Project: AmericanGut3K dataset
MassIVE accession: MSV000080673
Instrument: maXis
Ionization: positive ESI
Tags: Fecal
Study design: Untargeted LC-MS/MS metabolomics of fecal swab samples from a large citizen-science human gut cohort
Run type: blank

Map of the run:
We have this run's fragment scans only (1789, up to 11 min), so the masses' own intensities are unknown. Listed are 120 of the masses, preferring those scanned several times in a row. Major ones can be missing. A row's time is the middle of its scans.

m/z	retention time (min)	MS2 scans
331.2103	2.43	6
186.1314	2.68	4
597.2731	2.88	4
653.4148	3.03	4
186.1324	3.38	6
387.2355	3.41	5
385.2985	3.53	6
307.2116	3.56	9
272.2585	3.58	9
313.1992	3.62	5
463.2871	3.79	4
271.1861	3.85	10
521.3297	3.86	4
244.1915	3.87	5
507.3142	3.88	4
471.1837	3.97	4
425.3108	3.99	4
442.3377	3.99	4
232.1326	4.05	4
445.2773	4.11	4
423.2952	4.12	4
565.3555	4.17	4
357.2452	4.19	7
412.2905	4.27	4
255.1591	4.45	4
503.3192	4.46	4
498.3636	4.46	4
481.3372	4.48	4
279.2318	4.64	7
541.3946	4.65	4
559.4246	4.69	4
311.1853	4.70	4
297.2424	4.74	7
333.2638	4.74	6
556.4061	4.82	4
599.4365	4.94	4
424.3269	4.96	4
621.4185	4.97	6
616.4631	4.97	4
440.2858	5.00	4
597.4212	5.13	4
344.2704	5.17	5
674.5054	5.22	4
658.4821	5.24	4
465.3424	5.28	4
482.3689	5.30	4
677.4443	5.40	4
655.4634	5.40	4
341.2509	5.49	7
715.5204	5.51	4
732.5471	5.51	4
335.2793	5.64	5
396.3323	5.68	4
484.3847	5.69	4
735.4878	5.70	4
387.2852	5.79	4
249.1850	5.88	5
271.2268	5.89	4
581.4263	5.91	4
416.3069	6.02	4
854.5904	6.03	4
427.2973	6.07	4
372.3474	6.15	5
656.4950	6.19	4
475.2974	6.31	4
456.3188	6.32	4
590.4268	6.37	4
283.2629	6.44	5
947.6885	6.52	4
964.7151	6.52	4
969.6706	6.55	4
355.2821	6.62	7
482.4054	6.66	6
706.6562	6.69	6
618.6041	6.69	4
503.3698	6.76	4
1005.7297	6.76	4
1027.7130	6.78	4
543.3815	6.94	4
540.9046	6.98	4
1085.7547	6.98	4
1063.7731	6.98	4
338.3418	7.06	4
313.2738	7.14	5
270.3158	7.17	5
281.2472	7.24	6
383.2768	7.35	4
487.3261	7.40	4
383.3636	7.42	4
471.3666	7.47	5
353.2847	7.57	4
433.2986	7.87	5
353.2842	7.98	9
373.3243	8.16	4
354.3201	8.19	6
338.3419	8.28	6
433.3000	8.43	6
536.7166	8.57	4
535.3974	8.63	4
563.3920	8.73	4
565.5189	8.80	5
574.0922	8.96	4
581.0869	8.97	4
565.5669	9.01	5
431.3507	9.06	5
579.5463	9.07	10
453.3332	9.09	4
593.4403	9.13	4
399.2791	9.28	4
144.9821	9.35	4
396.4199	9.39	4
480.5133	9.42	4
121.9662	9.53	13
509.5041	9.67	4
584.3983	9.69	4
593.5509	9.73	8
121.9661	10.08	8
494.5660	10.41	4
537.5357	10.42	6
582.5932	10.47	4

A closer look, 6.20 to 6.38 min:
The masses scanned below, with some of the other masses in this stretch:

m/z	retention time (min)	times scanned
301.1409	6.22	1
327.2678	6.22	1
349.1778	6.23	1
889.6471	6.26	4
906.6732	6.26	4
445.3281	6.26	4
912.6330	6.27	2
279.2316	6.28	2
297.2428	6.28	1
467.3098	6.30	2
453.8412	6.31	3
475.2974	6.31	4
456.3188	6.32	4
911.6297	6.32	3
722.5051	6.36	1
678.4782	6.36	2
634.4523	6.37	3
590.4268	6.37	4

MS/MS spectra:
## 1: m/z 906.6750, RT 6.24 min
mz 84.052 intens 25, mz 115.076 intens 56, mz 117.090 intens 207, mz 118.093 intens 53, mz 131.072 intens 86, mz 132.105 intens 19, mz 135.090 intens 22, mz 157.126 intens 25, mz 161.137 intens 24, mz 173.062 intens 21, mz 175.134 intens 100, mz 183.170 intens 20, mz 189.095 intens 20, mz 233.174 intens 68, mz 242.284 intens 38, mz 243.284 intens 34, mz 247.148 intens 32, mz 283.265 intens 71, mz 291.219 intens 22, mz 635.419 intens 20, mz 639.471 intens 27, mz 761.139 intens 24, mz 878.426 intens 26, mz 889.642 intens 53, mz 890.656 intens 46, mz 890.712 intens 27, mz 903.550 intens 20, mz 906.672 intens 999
Ion formula probably C45H96NO16+. Another ion of the same compound would help confirm this.

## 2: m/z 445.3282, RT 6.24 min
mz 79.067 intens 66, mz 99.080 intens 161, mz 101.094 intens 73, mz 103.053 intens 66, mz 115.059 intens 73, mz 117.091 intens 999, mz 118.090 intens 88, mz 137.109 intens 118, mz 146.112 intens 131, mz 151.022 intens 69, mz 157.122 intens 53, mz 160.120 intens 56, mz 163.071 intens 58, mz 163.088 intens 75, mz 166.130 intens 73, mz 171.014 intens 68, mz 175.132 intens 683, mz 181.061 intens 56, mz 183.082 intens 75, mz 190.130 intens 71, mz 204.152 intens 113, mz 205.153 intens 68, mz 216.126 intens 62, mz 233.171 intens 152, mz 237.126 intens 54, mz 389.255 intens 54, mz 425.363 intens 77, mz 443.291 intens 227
Likely formula C23H44N2O6 ([M+H]+, ion C23H45N2O6+). This scan alone may not settle the call.
Candidates for C23H44N2O6 [M+H]+, with the chance of each:
0.11 CCCCCCCCCCCCCCCC(O)CC(=O)NCC(=O)NC(CO)C(=O)O (in silico)
0.89 other
Annotated peaks:
99.080 = C6H11O+
117.091 = C6H13O2+
157.122 = C9H17O2+
163.071 = C5H11N2O4+
175.132 = C9H19O3+
181.061 = C8H9N2O3+
205.153 = C9H21N2O3+
237.126 = C17H17O+

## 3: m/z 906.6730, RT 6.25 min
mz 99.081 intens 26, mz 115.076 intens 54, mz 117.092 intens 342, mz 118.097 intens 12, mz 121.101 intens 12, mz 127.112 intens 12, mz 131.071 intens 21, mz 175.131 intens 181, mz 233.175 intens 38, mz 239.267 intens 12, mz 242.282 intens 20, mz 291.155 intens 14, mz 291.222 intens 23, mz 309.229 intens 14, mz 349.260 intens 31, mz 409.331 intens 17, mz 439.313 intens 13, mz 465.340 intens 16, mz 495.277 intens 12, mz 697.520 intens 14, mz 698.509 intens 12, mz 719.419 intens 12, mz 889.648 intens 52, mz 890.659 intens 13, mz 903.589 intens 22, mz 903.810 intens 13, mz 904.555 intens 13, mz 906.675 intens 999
Elutes with scan 2, and the two masses fit one molecule, C23H44N2O6, as [M+H]+ there and [2M+NH4]+ here. From this scan alone: The ion is C45H96NO16+. Another ion of the same compound would help confirm this.

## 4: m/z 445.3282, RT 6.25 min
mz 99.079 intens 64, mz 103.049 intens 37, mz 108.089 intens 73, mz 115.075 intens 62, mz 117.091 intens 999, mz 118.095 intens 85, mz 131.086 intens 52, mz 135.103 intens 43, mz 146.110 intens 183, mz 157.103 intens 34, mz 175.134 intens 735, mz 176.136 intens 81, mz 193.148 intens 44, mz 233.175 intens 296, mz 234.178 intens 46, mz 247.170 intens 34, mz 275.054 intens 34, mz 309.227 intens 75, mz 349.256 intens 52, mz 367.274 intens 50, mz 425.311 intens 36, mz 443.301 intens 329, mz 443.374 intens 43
Ion formula probably C23H45N2O6+. This scan alone may not settle the call.
Annotated peaks:
115.075 = C6H11O2+
117.091 = C6H13O2+
131.086 = C10H11+
175.134 = C12H17N+•
233.175 = C12H25O4+
309.227 = C15H33O6+
349.256 = C18H37O6+ (loss of C5H8N2)

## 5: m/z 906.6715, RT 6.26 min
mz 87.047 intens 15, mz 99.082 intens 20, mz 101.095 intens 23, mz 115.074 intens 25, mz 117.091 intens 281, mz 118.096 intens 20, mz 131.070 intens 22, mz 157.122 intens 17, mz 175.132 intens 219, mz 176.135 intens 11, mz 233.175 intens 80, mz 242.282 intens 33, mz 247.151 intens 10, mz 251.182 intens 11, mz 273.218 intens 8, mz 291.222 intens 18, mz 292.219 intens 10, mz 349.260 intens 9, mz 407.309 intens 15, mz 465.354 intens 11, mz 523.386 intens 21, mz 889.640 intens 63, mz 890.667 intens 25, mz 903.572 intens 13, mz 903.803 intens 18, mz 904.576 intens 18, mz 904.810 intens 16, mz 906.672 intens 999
Appears at about the same time as scan 2, and the two masses fit one molecule, C23H44N2O6, as [M+H]+ there and [2M+NH4]+ here. From this scan alone: Likely CC(O)COC(C)COC(C)COC(C)COC(C)COC(C)COC(C)COC(C)COC(C)COC(C)COC(C)COC(C)COC(C)COC(C)COC(C)CO (C45H92O16, [M+NH4]+).
Candidates for C45H92O16 [M+NH4]+, with the chance of each:
0.73 CC(O)COC(C)COC(C)COC(C)COC(C)COC(C)COC(C)COC(C)COC(C)COC(C)COC(C)COC(C)COC(C)COC(C)COC(C)CO
0.27 other
Annotated peaks:
101.095 = C6H13O+
115.074 = C6H11O2+
117.091 = C6H13O2+
131.070 = C6H11O3+
157.122 = C9H17O2+
175.132 = C9H19O3+
233.175 = C12H25O4+
889.640 = C45H93O16+ (loss of NH3)
906.672 = C45H96NO16+ precursor

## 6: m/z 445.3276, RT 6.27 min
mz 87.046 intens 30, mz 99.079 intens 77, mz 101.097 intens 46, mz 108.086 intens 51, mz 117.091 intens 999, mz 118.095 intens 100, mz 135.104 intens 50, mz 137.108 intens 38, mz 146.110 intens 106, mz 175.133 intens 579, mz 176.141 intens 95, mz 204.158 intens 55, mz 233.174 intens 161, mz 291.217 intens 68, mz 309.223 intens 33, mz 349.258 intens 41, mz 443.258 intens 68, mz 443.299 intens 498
Likely formula C23H44N2O6 ([M+H]+, ion C23H45N2O6+). This scan alone may not settle the call.
Candidates for C23H44N2O6 [M+H]+, with the chance of each:
0.11 CCCCCCCCCCCCCCCC(O)CC(=O)NCC(=O)NC(CO)C(=O)O (in silico)
0.89 other
Annotated peaks:
101.097 = C6H13O+
117.091 = C6H13O2+
175.133 = C9H19O3+
233.174 = C12H25O4+
291.217 = C15H31O5+
349.258 = C18H37O6+ (loss of C5H8N2)

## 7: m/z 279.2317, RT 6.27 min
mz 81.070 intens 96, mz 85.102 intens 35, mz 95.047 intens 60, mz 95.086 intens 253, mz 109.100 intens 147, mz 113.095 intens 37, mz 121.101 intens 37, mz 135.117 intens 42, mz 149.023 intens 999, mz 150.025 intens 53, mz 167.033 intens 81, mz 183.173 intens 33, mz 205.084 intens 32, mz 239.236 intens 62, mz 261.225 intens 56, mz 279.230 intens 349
The ion is C18H31O2+. Much of the strong signal is not assigned to this ion.

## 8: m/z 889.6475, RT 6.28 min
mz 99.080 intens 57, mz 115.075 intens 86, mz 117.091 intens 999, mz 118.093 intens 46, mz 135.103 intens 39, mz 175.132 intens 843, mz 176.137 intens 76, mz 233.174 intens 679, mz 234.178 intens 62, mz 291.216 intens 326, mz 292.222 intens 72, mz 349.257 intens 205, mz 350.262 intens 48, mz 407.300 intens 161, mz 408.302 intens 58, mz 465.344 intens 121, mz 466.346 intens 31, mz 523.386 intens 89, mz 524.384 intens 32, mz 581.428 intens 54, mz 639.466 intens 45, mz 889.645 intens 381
Appears at about the same time as scan 5, and the two masses fit one molecule, C45H92O16, as [M+NH4]+ there and [M+H]+ here. [M+H]+ of C45H92O16; best candidate, uncertain: CC(O)COC(C)COC(C)COC(C)COC(C)COC(C)COC(C)COC(C)COC(C)COC(C)COC(C)COC(C)COC(C)COC(C)COC(C)CO.
Candidates for C45H92O16 [M+H]+, with the chance of each:
0.70 CC(O)COC(C)COC(C)COC(C)COC(C)COC(C)COC(C)COC(C)COC(C)COC(C)COC(C)COC(C)COC(C)COC(C)COC(C)CO
0.30 other
Annotated peaks:
99.080 = C6H11O+
115.075 = C6H11O2+
117.091 = C6H13O2+
175.132 = C9H19O3+
233.174 = C12H25O4+
291.216 = C15H31O5+
349.257 = C18H37O6+
407.300 = C21H43O7+
523.386 = C27H55O9+
581.428 = C30H61O10+
639.466 = C33H67O11+
889.645 = C45H93O16+ precursor

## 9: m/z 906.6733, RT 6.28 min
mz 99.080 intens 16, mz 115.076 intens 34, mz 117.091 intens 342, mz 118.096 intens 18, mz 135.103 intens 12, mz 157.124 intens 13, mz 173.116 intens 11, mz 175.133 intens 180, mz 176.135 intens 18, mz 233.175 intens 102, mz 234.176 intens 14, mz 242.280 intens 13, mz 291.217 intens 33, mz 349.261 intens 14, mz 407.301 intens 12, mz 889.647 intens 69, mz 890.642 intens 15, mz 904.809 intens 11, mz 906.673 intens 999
Elutes with scan 2, and together they fit one molecule, C23H44N2O6, as [M+H]+ there and [2M+NH4]+ here. Without that clue: Likely CC(O)COC(C)COC(C)COC(C)COC(C)COC(C)COC(C)COC(C)COC(C)COC(C)COC(C)COC(C)COC(C)COC(C)COC(C)CO (C45H92O16, [M+NH4]+).
Candidates for C45H92O16 [M+NH4]+, with the chance of each:
0.73 CC(O)COC(C)COC(C)COC(C)COC(C)COC(C)COC(C)COC(C)COC(C)COC(C)COC(C)COC(C)COC(C)COC(C)COC(C)CO
0.27 other
Annotated peaks:
99.080 = C6H11O+
115.076 = C6H11O2+
117.091 = C6H13O2+
175.133 = C9H19O3+
233.175 = C12H25O4+
291.217 = C15H31O5+
889.647 = C45H93O16+ (loss of NH3)
890.642 = C44H92NO16+ (loss of CH4)
906.673 = C45H96NO16+ precursor

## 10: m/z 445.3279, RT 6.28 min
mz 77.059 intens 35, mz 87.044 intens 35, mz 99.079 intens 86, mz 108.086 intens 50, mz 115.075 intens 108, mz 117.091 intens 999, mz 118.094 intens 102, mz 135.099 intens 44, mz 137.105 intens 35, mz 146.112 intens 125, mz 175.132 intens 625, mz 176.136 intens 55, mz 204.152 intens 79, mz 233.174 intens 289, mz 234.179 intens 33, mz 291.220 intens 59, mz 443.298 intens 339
Likely formula C23H44N2O6 ([M+H]+, ion C23H45N2O6+). This scan alone may not settle the call.
Candidates for C23H44N2O6 [M+H]+, with the chance of each:
0.11 CCCCCCCCCCCCCCCC(O)CC(=O)NCC(=O)NC(CO)C(=O)O (in silico)
0.89 other
Annotated peaks:
115.075 = C6H11O2+
117.091 = C6H13O2+
175.132 = C9H19O3+
233.174 = C12H25O4+

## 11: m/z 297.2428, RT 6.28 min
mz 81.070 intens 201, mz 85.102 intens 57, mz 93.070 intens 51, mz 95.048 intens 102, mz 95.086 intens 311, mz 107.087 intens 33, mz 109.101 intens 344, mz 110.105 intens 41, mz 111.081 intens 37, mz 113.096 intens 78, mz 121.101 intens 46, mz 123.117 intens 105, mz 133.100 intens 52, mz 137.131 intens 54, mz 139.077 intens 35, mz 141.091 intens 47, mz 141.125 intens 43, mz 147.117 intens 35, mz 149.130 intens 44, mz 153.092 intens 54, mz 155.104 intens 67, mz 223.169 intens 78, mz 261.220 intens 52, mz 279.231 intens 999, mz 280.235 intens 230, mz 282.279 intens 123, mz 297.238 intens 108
The ion is C18H33O3+.
Annotated peaks:
81.070 = C6H9+
85.102 = C6H13+
93.070 = C7H9+
95.048 = C6H7O+
95.086 = C7H11+
109.101 = C8H13+
113.096 = C7H13O+
121.101 = C9H13+
123.117 = C9H15+
133.100 = C10H13+
137.131 = C10H17+
141.091 = C8H13O2+
153.092 = C9H13O2+
223.169 = C14H23O2+ (loss of C4H10O)
261.220 = C18H29O+ (loss of 2 H2O)
279.231 = C18H31O2+ (loss of H2O)
297.238 = C18H33O3+ precursor

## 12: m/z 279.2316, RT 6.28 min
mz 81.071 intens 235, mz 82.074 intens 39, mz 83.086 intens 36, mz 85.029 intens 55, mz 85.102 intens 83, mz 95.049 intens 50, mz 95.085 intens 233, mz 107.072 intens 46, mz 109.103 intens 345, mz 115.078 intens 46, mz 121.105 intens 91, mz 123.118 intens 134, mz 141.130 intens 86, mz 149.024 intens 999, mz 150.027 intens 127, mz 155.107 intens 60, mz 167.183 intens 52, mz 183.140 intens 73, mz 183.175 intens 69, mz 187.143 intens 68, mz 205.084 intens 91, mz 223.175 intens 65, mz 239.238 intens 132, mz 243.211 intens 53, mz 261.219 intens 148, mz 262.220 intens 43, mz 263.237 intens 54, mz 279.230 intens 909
The ion is C18H31O2+. This scan alone may not settle the call.

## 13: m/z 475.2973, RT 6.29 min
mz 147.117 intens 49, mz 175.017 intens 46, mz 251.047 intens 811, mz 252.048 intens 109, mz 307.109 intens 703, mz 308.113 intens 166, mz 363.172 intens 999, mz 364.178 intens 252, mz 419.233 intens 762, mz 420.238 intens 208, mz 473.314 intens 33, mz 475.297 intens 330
Likely formula C28H43O4P ([M+H]+, ion C28H44O4P+). Likely class: Organic phosphoric acids and derivatives.
Annotated peaks:
147.117 = C11H15+
251.047 = C12H12O4P+
307.109 = C16H20O4P+
363.172 = C20H28O4P+
419.233 = C24H36O4P+ (loss of C4H8)
475.297 = C28H44O4P+ precursor

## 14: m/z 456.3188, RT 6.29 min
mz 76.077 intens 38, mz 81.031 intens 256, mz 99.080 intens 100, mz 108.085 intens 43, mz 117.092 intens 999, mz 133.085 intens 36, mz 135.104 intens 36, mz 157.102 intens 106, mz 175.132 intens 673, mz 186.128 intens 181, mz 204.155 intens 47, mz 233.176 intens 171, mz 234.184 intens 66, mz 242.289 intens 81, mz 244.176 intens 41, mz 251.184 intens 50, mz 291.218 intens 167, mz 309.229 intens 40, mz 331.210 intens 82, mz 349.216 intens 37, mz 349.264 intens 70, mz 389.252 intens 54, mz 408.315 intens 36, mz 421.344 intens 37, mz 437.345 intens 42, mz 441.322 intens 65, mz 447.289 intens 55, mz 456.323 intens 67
Likely formula C21H42O9 ([M+NH4]+, ion C21H46NO9+). This scan alone may not settle the call.
Annotated peaks:
99.080 = C6H11O+
117.092 = C6H13O2+
175.132 = C9H19O3+
186.128 = C13H16N+
233.176 = C15H23NO+•
234.184 = C15H24NO+
251.184 = C12H27O5+
291.218 = C15H31O5+
389.252 = C20H37O7+

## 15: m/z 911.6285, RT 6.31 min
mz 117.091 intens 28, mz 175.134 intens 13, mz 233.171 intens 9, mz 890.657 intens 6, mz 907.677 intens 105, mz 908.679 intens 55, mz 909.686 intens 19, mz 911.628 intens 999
Comes out with scan 5, and the two masses fit one molecule, C45H92O16, as [M+NH4]+ there and [M+Na]+ here. The ion is then C45H92NaO16+.

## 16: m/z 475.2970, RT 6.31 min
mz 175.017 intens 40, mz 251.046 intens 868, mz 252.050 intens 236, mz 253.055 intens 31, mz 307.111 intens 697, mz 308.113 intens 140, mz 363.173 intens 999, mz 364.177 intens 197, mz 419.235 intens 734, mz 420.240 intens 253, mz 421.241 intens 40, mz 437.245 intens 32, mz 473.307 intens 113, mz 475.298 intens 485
Likely formula C28H43O4P ([M+H]+, ion C28H44O4P+).
Annotated peaks:
251.046 = C12H12O4P+
307.111 = C16H20O4P+
363.173 = C20H28O4P+
419.235 = C24H36O4P+ (loss of C4H8)
475.298 = C28H44O4P+ precursor

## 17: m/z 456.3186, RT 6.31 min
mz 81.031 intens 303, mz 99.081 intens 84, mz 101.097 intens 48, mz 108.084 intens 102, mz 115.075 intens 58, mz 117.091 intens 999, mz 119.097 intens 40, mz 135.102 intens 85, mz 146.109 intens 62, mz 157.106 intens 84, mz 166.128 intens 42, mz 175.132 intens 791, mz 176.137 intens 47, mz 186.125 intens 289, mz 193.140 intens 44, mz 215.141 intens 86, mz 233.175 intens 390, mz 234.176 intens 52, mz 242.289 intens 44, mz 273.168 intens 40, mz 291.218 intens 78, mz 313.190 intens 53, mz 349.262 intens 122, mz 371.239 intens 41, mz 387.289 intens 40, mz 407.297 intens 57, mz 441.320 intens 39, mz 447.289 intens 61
Likely formula C21H42O9 ([M+NH4]+, ion C21H46NO9+).
Annotated peaks:
99.081 = C6H11O+
101.097 = C6H13O+
115.075 = C6H11O2+
117.091 = C6H13O2+
135.102 = C6H15O3+
175.132 = C9H19O3+
233.175 = C12H25O4+

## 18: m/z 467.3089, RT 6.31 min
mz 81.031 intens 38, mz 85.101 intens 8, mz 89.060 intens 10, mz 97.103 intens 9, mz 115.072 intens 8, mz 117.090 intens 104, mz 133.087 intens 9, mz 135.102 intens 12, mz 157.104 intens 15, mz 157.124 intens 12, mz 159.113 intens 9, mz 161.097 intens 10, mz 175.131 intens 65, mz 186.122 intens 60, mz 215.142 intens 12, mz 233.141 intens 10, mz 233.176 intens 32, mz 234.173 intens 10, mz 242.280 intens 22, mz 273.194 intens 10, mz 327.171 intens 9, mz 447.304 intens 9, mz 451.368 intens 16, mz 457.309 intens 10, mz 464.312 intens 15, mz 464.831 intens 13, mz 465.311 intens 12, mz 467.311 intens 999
Appears at about the same time as scan 2, and the two masses fit one molecule, C23H44N2O6, as [M+H]+ there and [M+Na]+ here. The ion is then C23H44N2NaO6+.

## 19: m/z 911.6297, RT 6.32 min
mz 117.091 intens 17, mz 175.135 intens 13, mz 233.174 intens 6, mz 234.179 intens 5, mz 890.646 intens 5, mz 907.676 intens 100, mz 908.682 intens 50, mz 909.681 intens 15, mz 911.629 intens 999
Appears at about the same time as scan 5, and together they fit one molecule, C45H92O16, as [M+NH4]+ there and [M+Na]+ here. That would make the ion C45H92NaO16+.

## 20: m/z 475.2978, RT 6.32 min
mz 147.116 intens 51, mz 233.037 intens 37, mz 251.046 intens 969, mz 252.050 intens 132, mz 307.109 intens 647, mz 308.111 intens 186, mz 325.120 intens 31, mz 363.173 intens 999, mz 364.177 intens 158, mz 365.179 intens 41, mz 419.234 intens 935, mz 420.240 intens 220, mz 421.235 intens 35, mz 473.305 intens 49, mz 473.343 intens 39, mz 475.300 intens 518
Neutral losses: C4H8 to 419.234. By mass alone: 147.116 C11H15+. Candidate ion formulas, none certain: C28H44O4P+ 0.31. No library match.

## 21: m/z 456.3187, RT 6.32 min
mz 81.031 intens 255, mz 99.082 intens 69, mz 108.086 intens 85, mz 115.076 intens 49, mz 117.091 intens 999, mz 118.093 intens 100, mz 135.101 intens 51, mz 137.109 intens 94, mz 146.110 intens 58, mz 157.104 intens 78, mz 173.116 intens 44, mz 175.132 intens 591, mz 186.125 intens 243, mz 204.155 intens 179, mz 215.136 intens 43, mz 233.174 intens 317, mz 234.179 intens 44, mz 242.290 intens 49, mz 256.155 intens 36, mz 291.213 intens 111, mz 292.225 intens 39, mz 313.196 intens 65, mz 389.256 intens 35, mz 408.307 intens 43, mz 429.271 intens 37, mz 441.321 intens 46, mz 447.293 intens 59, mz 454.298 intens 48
By mass alone: 135.101 C6H15O3+, 117.091 C6H13O2+. No formula scored well. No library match.

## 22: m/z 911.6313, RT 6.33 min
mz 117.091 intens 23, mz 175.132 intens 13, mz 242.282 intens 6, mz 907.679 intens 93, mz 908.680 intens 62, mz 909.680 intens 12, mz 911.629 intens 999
Elutes with scan 5, and the two masses fit one molecule, C45H92O16, as [M+NH4]+ there and [M+Na]+ here. That would make the ion C45H92NaO16+.

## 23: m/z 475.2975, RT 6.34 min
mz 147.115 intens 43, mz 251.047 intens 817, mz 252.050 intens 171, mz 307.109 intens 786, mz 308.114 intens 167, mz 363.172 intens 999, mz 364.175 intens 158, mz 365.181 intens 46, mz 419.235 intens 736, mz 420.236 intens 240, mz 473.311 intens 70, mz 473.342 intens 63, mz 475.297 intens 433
Likely formula C28H43O4P ([M+H]+, ion C28H44O4P+).
Annotated peaks:
147.115 = C11H15+
251.047 = C12H12O4P+
307.109 = C16H20O4P+
363.172 = C20H28O4P+
419.235 = C24H36O4P+ (loss of C4H8)
475.297 = C28H44O4P+ precursor

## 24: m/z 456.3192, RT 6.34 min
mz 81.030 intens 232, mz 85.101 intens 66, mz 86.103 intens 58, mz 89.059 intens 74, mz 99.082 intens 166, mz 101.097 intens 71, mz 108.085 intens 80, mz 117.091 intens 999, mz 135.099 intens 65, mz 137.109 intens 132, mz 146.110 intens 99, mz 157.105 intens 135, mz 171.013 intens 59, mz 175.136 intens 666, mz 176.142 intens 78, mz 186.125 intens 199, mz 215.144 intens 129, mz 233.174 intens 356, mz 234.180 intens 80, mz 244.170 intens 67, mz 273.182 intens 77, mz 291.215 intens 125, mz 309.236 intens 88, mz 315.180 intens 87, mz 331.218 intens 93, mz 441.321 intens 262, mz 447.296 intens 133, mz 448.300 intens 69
By mass alone: 117.091 C6H13O2+, 101.097 C6H13O+, 89.059 C4H9O2+, 85.101 C6H13+. No formula scored well. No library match.

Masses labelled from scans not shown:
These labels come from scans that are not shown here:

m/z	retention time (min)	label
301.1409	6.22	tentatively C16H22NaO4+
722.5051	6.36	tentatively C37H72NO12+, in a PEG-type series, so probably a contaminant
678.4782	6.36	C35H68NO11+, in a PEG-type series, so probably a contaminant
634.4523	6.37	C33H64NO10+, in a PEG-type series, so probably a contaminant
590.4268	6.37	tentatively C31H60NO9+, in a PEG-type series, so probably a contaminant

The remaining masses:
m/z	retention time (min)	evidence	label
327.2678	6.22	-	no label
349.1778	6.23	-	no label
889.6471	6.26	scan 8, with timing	probably [M+H]+ of the molecule that gives 906.6732 (C45H92O16), usually a lab contaminant
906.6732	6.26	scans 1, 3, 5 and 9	likely CC(O)COC(C)COC(C)COC(C)COC(C)COC(C)COC(C)COC(C)COC(C)COC(C)COC(C)COC(C)COC(C)COC(C)COC(C)CO, C45H92O16 [M+NH4]+, usually a lab contaminant
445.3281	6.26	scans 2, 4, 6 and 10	probably C23H44N2O6 [M+H]+
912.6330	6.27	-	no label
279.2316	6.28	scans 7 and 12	probably C18H31O2+ (the spectrum may be mixed)
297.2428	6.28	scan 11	C18H33O3+
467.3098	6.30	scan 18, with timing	probably [M+Na]+ of the molecule that gives 445.3281 (C23H44N2O6)
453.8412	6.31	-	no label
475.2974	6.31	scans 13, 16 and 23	probably C28H43O4P [M+H]+
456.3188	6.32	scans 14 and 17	probably C21H42O9 [M+NH4]+
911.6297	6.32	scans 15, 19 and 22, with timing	probably [M+Na]+ of the molecule that gives 906.6732 (C45H92O16), usually a lab contaminant

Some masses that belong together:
- At 6.26 min, 3 masses probably come from one molecule, likely CC(O)COC(C)COC(C)COC(C)COC(C)COC(C)COC(C)COC(C)COC(C)COC(C)COC(C)COC(C)COC(C)COC(C)COC(C)CO (C45H92O16), usually a lab contaminant: 906.6732 [M+NH4]+, 889.6471 [M+H]+ and 911.6297 [M+Na]+.
- At 6.26 min, 2 masses probably come from one molecule, C23H44N2O6: 445.3281 [M+H]+ and 467.3098 [M+Na]+.